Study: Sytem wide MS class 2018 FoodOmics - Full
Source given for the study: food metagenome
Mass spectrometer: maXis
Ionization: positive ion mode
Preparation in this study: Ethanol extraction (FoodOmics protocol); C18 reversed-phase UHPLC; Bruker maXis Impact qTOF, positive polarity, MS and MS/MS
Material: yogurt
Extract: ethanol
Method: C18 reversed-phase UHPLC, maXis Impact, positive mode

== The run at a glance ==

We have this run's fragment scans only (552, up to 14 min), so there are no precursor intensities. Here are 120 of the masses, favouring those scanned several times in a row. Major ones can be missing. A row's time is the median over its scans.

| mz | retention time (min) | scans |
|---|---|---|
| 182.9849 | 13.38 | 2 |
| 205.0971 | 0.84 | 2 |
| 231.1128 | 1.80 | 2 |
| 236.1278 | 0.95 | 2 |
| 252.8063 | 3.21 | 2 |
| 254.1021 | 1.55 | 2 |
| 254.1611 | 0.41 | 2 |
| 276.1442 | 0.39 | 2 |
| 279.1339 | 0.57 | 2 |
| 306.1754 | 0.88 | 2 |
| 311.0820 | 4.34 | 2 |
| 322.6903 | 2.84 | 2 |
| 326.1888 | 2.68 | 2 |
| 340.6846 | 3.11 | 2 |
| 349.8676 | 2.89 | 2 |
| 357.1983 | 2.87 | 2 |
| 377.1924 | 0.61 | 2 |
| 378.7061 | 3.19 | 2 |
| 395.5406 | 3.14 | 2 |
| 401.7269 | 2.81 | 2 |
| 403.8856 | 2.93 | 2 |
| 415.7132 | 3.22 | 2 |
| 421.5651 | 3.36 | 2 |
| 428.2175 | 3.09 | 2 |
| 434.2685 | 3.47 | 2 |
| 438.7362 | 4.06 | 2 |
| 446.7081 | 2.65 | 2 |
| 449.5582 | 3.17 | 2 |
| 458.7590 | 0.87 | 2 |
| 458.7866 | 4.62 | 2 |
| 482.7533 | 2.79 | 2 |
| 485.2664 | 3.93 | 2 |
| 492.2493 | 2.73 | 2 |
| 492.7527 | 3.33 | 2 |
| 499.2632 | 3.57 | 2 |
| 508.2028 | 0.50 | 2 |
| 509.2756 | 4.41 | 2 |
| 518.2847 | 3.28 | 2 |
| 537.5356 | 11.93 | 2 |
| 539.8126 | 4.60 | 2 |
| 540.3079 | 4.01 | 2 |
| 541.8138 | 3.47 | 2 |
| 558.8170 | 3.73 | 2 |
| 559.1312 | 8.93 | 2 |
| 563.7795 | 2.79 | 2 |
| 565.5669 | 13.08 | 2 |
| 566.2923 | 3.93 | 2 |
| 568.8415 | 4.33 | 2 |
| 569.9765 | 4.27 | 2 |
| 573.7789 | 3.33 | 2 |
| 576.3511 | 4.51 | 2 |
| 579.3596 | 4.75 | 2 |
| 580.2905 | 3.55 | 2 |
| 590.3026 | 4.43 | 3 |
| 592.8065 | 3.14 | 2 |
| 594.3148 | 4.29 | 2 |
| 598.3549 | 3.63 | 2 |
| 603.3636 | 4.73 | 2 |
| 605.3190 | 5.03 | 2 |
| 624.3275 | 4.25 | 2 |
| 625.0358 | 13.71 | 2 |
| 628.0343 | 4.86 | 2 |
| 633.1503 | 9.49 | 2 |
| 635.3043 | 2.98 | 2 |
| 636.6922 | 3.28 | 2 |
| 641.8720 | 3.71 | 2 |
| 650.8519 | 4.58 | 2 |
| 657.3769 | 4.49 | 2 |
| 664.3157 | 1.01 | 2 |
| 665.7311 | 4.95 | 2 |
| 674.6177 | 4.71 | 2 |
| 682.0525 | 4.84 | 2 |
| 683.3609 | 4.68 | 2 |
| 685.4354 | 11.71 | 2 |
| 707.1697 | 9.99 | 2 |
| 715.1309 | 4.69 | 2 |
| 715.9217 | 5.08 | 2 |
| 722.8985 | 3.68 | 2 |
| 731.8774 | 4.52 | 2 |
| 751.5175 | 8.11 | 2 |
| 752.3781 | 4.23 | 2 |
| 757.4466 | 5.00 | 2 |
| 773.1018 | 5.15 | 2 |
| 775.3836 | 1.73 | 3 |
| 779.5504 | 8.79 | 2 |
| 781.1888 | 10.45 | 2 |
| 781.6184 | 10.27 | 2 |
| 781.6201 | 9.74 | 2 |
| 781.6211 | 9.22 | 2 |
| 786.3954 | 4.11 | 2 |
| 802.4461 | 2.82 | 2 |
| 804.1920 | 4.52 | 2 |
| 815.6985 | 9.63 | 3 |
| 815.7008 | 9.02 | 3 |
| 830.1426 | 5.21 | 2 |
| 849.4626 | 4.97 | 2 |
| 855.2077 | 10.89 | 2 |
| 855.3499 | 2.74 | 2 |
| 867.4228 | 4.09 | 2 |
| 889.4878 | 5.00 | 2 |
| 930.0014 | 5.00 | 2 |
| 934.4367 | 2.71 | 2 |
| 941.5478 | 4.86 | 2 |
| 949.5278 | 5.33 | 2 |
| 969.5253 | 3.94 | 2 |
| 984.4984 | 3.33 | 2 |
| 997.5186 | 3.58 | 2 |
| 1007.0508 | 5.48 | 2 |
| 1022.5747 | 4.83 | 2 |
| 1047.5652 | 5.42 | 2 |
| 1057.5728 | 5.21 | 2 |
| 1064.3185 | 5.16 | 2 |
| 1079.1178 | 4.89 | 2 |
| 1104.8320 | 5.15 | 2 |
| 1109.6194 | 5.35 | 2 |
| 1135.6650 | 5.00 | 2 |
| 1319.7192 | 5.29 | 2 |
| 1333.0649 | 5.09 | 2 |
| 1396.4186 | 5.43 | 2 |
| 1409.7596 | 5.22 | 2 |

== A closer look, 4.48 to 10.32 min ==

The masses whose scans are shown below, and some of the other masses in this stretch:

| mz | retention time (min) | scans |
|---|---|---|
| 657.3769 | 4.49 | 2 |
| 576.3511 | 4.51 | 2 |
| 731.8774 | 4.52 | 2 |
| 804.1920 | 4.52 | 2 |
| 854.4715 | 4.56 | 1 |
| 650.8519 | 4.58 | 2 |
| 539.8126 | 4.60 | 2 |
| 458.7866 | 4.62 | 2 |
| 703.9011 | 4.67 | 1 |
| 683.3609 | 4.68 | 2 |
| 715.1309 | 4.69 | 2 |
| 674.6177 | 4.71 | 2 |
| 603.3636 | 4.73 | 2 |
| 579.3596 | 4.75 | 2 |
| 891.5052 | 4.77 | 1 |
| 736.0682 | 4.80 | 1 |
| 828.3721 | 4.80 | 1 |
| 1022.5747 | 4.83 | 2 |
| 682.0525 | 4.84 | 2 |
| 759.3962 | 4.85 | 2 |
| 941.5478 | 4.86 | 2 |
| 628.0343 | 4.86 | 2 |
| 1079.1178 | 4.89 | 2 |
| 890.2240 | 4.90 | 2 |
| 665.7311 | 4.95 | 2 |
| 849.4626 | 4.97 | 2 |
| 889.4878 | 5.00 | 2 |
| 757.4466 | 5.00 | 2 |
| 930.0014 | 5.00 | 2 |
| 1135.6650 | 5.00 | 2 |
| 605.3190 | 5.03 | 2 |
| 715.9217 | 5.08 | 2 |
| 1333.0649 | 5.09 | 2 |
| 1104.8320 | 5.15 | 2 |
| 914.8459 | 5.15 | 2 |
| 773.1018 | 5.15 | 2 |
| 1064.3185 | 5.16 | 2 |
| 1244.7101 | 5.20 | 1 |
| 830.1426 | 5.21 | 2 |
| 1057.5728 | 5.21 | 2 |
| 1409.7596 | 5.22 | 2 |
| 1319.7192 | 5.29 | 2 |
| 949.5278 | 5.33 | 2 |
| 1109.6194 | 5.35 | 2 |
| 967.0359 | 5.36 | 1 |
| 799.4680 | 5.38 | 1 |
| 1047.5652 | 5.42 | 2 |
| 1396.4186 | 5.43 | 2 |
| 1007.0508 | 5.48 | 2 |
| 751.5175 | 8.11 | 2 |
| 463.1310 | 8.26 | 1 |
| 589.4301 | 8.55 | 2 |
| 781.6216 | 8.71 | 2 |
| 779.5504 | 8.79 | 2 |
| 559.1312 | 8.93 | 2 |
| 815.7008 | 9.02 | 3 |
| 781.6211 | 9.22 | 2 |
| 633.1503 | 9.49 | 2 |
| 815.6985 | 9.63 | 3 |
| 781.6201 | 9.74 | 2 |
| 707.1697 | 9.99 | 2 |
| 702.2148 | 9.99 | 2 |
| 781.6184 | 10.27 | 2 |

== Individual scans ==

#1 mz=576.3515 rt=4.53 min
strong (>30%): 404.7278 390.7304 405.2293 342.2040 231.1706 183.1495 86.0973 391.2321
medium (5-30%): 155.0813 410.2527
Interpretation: Ion formula probably C28H46N7O6+. The call may need more than this one scan.
Assigned peaks: 86.0973 = C5H12N+; 155.0813 = C7H11N2O2+; 183.1495 = C10H19N2O+; 231.1706 = C11H23N2O3+; 342.2040 = C17H24N7O+; 391.2321 = C18H29N7O3+•

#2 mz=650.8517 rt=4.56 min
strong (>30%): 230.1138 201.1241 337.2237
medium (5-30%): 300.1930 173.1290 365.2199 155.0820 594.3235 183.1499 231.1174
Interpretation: By mass alone: 173.1290 C8H17N2O2+, 155.0820 C7H11N2O2+. No formula scored well. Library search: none.

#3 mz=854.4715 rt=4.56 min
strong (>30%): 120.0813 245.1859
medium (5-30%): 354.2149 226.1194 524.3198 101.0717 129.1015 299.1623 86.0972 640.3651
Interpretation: By mass alone: 120.0813 C8H10N+. Often a marker: 120.0813 (phenylalanine immonium); isomers are possible. No formula scored well. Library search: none.

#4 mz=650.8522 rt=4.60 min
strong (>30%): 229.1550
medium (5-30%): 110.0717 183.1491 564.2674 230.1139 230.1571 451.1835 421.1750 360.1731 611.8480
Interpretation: By mass alone: 110.0717 C5H8N3+. Often a marker: 110.0717 (histidine immonium); isomers are possible. No formula scored well. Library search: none.

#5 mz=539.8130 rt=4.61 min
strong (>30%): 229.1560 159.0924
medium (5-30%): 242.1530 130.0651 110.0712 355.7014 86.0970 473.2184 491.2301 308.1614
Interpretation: By mass alone: 130.0651 C9H8N+, 110.0712 C5H8N3+, 86.0970 C5H12N+. Often a marker: 130.0651 (indole methylene), 110.0712 (histidine immonium), 86.0970 (leucine or isoleucine immonium); isomers are possible. No formula scored well. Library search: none.

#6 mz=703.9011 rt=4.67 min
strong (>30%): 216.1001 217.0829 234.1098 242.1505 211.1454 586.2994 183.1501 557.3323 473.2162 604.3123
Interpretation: No formula scored well. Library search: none.

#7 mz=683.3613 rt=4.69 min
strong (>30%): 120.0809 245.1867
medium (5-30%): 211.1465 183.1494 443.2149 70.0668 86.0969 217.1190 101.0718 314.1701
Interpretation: By mass alone: 120.0809 C8H10N+, 86.0969 C5H12N+. Often a marker: 120.0809 (phenylalanine immonium), 86.0969 (leucine or isoleucine immonium); isomers are possible. No formula scored well. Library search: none.

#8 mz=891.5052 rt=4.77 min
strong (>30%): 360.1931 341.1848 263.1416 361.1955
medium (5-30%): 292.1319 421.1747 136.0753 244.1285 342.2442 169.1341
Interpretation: By mass alone: 169.1341 C9H17N2O+, 136.0753 C8H10NO+. Often a marker: 136.0753 (tyrosine immonium); isomers are possible. No formula scored well. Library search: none.

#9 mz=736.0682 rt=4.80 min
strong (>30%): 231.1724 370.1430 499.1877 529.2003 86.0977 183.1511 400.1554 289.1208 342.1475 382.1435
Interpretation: No formula scored well. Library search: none.

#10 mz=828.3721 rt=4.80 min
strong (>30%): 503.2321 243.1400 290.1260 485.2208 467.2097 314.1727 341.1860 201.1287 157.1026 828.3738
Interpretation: No formula scored well. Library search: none.

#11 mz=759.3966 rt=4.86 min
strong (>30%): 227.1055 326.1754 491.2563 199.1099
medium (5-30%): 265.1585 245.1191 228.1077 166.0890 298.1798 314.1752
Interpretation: Formula only (level 4): C41H49F3N8O3, [M+H]+.
Assigned peaks: 199.1099 = C7H12FN6+; 245.1191 = C13H14FN4+

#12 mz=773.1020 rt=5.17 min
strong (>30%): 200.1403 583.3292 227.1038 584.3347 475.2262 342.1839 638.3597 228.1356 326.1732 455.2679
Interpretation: No formula scored well. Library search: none.

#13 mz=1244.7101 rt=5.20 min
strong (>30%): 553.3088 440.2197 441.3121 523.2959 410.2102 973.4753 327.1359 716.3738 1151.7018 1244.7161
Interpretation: No formula scored well. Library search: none.

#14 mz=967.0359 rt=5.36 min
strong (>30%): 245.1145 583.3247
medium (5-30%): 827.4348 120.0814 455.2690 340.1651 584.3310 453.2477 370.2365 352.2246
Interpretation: By mass alone: 120.0814 C8H10N+. Often a marker: 120.0814 (phenylalanine immonium); isomers are possible. No formula scored well. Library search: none.

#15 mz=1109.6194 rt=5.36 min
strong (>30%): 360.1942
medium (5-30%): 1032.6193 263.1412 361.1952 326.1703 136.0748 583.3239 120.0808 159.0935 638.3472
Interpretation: By mass alone: 120.0808 C8H10N+. No formula scored well. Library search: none.

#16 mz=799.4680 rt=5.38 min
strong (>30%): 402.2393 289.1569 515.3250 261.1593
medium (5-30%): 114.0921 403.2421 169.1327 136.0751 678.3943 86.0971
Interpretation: No formula scored well. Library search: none.

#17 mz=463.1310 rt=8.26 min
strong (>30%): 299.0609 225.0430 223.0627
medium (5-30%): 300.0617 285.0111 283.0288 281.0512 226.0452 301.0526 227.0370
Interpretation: No formula scored well. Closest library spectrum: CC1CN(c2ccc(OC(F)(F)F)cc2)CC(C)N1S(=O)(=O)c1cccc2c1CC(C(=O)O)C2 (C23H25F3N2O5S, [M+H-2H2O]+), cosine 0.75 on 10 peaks; too weak to name it.

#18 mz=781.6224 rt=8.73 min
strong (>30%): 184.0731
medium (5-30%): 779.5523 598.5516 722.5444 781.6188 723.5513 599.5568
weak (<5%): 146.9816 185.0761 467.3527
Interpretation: The ion is C43H87N2NaO6P+.
Assigned peaks: 598.5516 = C38H73NNaO2+; 722.5444 = C40H78NNaO6P+ loss of C3H9N; 781.6188 = precursor

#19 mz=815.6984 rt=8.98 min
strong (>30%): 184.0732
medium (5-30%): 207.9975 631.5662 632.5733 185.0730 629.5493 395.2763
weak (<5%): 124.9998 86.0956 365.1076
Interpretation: SM 42:1;O2, C47H95N2O6P, [M+H]+; sphingomyelin by its class-specific fragments.
Assigned peaks: 124.9998 = C2H6O4P+; 184.0732 = C5H15NO4P+; 632.5733 = C37H79NO4P+

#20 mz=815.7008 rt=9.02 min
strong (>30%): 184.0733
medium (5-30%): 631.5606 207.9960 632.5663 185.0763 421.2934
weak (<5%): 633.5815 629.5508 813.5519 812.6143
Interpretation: Level 3: SM 42:1;O2 | C47H95N2O6P | [M+H]+.
Assigned peaks: 184.0733 = C5H15NO4P+

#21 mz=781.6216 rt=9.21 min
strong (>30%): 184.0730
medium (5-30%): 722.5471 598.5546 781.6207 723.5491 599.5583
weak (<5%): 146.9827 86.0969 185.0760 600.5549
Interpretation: The ion is C43H87N2NaO6P+.
Assigned peaks: 722.5471 = C40H78NNaO6P+ loss of C3H9N; 781.6207 = precursor

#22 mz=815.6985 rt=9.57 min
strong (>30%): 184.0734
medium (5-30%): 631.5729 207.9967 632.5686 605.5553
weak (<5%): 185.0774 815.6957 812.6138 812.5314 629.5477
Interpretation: [M+H]+ of SM 42:1;O2, C47H95N2O6P (rule-based lipid annotation).
Assigned peaks: 184.0734 = C5H15NO4P+; 815.6957 = precursor

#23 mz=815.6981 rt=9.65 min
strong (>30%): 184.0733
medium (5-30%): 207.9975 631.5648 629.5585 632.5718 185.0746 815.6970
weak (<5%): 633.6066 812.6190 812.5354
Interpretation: Lipid: SM 42:1;O2 (C47H95N2O6P, [M+H]+).
Assigned peaks: 184.0733 = C5H15NO4P+; 632.5718 = C37H79NO4P+; 815.6970 = precursor

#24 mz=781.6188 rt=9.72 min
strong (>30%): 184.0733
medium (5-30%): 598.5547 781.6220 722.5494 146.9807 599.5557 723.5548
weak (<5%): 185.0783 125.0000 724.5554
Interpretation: The ion is C43H87N2NaO6P+.

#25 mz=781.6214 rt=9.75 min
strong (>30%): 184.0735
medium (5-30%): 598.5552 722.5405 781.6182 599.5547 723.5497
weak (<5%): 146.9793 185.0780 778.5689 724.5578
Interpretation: The ion is C43H87N2NaO6P+.

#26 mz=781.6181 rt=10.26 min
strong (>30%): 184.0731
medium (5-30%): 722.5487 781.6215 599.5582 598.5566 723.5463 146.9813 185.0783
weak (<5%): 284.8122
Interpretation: The ion is C43H87N2NaO6P+. Class: Sphingolipids.
Assigned peaks: 146.9813 = C2H5NaO4P+; 598.5566 = C40H72NO2+; 722.5487 = C40H78NNaO6P+ loss of C3H9N; 781.6215 = precursor

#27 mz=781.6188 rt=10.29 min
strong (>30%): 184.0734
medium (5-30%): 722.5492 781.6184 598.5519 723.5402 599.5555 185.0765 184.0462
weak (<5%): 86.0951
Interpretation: The ion is C43H87N2NaO6P+.
Assigned peaks: 598.5519 = C38H73NNaO2+; 723.5402 = C39H77N2NaO6P+ loss of C4H10; 781.6184 = precursor

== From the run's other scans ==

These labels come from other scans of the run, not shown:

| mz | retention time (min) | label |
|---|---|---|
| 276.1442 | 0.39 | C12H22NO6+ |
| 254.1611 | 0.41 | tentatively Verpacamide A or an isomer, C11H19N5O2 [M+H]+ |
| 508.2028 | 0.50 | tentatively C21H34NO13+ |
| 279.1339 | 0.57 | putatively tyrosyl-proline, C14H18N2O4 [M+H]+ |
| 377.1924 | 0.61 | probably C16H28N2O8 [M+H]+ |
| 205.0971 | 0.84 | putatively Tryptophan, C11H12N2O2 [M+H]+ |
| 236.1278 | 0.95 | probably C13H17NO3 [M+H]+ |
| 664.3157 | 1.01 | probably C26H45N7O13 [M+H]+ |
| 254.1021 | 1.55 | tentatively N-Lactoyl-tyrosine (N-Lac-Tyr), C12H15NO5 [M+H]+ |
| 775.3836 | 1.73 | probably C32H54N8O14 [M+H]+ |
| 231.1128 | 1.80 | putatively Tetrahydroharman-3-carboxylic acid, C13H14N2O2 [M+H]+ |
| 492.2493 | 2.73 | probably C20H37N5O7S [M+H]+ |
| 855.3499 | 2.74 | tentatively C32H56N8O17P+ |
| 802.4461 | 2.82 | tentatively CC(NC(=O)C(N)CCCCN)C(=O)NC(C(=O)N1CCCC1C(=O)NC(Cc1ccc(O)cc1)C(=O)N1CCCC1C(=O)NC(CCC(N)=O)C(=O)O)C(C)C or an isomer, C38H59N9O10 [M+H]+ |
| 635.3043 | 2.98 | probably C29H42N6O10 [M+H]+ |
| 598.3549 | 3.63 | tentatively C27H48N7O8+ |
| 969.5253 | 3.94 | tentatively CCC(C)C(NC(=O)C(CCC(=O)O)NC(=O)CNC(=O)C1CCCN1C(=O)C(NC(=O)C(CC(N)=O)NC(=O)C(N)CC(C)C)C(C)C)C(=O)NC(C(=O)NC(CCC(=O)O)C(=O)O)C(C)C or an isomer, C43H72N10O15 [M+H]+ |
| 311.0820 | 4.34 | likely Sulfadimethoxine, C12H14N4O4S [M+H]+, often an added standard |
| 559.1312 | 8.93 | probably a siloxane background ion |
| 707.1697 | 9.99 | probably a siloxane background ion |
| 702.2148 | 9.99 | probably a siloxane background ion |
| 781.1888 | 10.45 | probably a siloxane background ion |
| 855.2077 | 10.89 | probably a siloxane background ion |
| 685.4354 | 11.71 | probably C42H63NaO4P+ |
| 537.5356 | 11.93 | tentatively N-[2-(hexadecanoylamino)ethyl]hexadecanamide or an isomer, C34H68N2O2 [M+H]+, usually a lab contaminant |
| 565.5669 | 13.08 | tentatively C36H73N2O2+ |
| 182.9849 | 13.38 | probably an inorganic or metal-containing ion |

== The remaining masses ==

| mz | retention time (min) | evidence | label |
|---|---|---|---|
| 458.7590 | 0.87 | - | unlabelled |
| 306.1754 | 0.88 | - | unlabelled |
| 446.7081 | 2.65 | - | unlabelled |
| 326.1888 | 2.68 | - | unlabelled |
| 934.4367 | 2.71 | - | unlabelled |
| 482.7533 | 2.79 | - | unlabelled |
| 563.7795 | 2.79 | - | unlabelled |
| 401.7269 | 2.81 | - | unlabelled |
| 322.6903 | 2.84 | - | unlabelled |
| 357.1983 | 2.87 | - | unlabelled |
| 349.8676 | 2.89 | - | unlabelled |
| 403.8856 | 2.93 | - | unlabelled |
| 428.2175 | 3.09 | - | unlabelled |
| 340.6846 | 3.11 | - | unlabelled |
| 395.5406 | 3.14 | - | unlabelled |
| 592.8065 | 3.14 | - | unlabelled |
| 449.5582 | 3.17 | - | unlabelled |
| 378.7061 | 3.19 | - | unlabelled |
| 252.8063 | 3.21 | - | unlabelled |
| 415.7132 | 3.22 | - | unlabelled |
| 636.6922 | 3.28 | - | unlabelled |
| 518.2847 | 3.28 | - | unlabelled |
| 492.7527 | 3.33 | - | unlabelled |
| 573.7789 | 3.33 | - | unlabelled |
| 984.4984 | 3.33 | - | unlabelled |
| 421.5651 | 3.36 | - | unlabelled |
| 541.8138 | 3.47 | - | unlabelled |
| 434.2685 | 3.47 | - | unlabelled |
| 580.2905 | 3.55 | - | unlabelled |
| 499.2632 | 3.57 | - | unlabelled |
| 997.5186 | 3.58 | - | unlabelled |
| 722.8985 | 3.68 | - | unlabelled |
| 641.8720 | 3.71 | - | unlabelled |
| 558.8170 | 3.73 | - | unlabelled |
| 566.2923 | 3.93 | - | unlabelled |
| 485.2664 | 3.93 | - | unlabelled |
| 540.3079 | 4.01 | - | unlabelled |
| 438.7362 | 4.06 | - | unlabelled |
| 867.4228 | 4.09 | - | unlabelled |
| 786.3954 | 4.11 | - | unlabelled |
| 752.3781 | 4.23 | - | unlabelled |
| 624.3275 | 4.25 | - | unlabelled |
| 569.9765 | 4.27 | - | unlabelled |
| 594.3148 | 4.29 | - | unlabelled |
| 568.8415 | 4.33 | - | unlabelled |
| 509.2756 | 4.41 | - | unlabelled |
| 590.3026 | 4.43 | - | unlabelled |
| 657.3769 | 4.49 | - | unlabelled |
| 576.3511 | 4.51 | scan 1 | tentatively C28H46N7O6+ |
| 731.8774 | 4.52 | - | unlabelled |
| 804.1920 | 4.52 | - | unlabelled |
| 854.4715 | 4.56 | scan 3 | unlabelled |
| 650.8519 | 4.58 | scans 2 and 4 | unlabelled |
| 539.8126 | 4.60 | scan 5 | unlabelled |
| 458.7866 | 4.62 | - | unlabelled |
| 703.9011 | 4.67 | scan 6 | unlabelled |
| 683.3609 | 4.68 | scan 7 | unlabelled |
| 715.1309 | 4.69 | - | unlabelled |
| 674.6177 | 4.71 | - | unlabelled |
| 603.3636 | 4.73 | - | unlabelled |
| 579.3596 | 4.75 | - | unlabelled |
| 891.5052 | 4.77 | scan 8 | unlabelled |
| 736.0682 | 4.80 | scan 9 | unlabelled |
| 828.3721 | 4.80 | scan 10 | unlabelled |
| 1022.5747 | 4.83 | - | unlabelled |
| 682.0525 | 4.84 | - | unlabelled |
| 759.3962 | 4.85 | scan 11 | probably C41H49F3N8O3 [M+H]+ |
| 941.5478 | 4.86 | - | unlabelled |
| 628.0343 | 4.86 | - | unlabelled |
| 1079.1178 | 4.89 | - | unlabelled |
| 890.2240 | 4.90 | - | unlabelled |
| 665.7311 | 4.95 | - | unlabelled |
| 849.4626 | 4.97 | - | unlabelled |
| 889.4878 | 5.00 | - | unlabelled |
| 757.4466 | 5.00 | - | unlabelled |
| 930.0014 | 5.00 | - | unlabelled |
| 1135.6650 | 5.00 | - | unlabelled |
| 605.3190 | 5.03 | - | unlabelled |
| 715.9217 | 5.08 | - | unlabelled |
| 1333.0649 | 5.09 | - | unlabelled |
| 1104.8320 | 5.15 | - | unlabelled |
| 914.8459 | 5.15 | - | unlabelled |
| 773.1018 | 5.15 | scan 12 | unlabelled |
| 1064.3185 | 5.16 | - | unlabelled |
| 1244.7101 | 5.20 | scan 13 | unlabelled |
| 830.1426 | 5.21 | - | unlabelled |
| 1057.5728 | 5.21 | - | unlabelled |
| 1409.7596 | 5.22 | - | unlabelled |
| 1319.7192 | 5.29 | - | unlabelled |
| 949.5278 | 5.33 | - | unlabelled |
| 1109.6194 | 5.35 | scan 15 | unlabelled |
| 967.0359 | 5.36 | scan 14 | unlabelled |
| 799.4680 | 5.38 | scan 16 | unlabelled |
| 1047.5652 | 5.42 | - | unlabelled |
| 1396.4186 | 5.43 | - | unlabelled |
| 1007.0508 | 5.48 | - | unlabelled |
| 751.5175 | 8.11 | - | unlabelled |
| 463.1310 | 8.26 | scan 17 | unlabelled |
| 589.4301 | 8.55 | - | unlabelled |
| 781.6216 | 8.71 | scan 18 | C43H87N2NaO6P+ |
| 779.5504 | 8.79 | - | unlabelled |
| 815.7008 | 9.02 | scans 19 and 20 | SM 42:1;O2, C47H95N2O6P [M+H]+ |
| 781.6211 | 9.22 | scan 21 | C43H87N2NaO6P+ |
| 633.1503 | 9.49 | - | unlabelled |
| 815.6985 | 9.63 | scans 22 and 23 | SM 42:1;O2, C47H95N2O6P [M+H]+ |
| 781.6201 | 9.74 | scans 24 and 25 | C43H87N2NaO6P+ |
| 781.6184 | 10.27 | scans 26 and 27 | C43H87N2NaO6P+ |
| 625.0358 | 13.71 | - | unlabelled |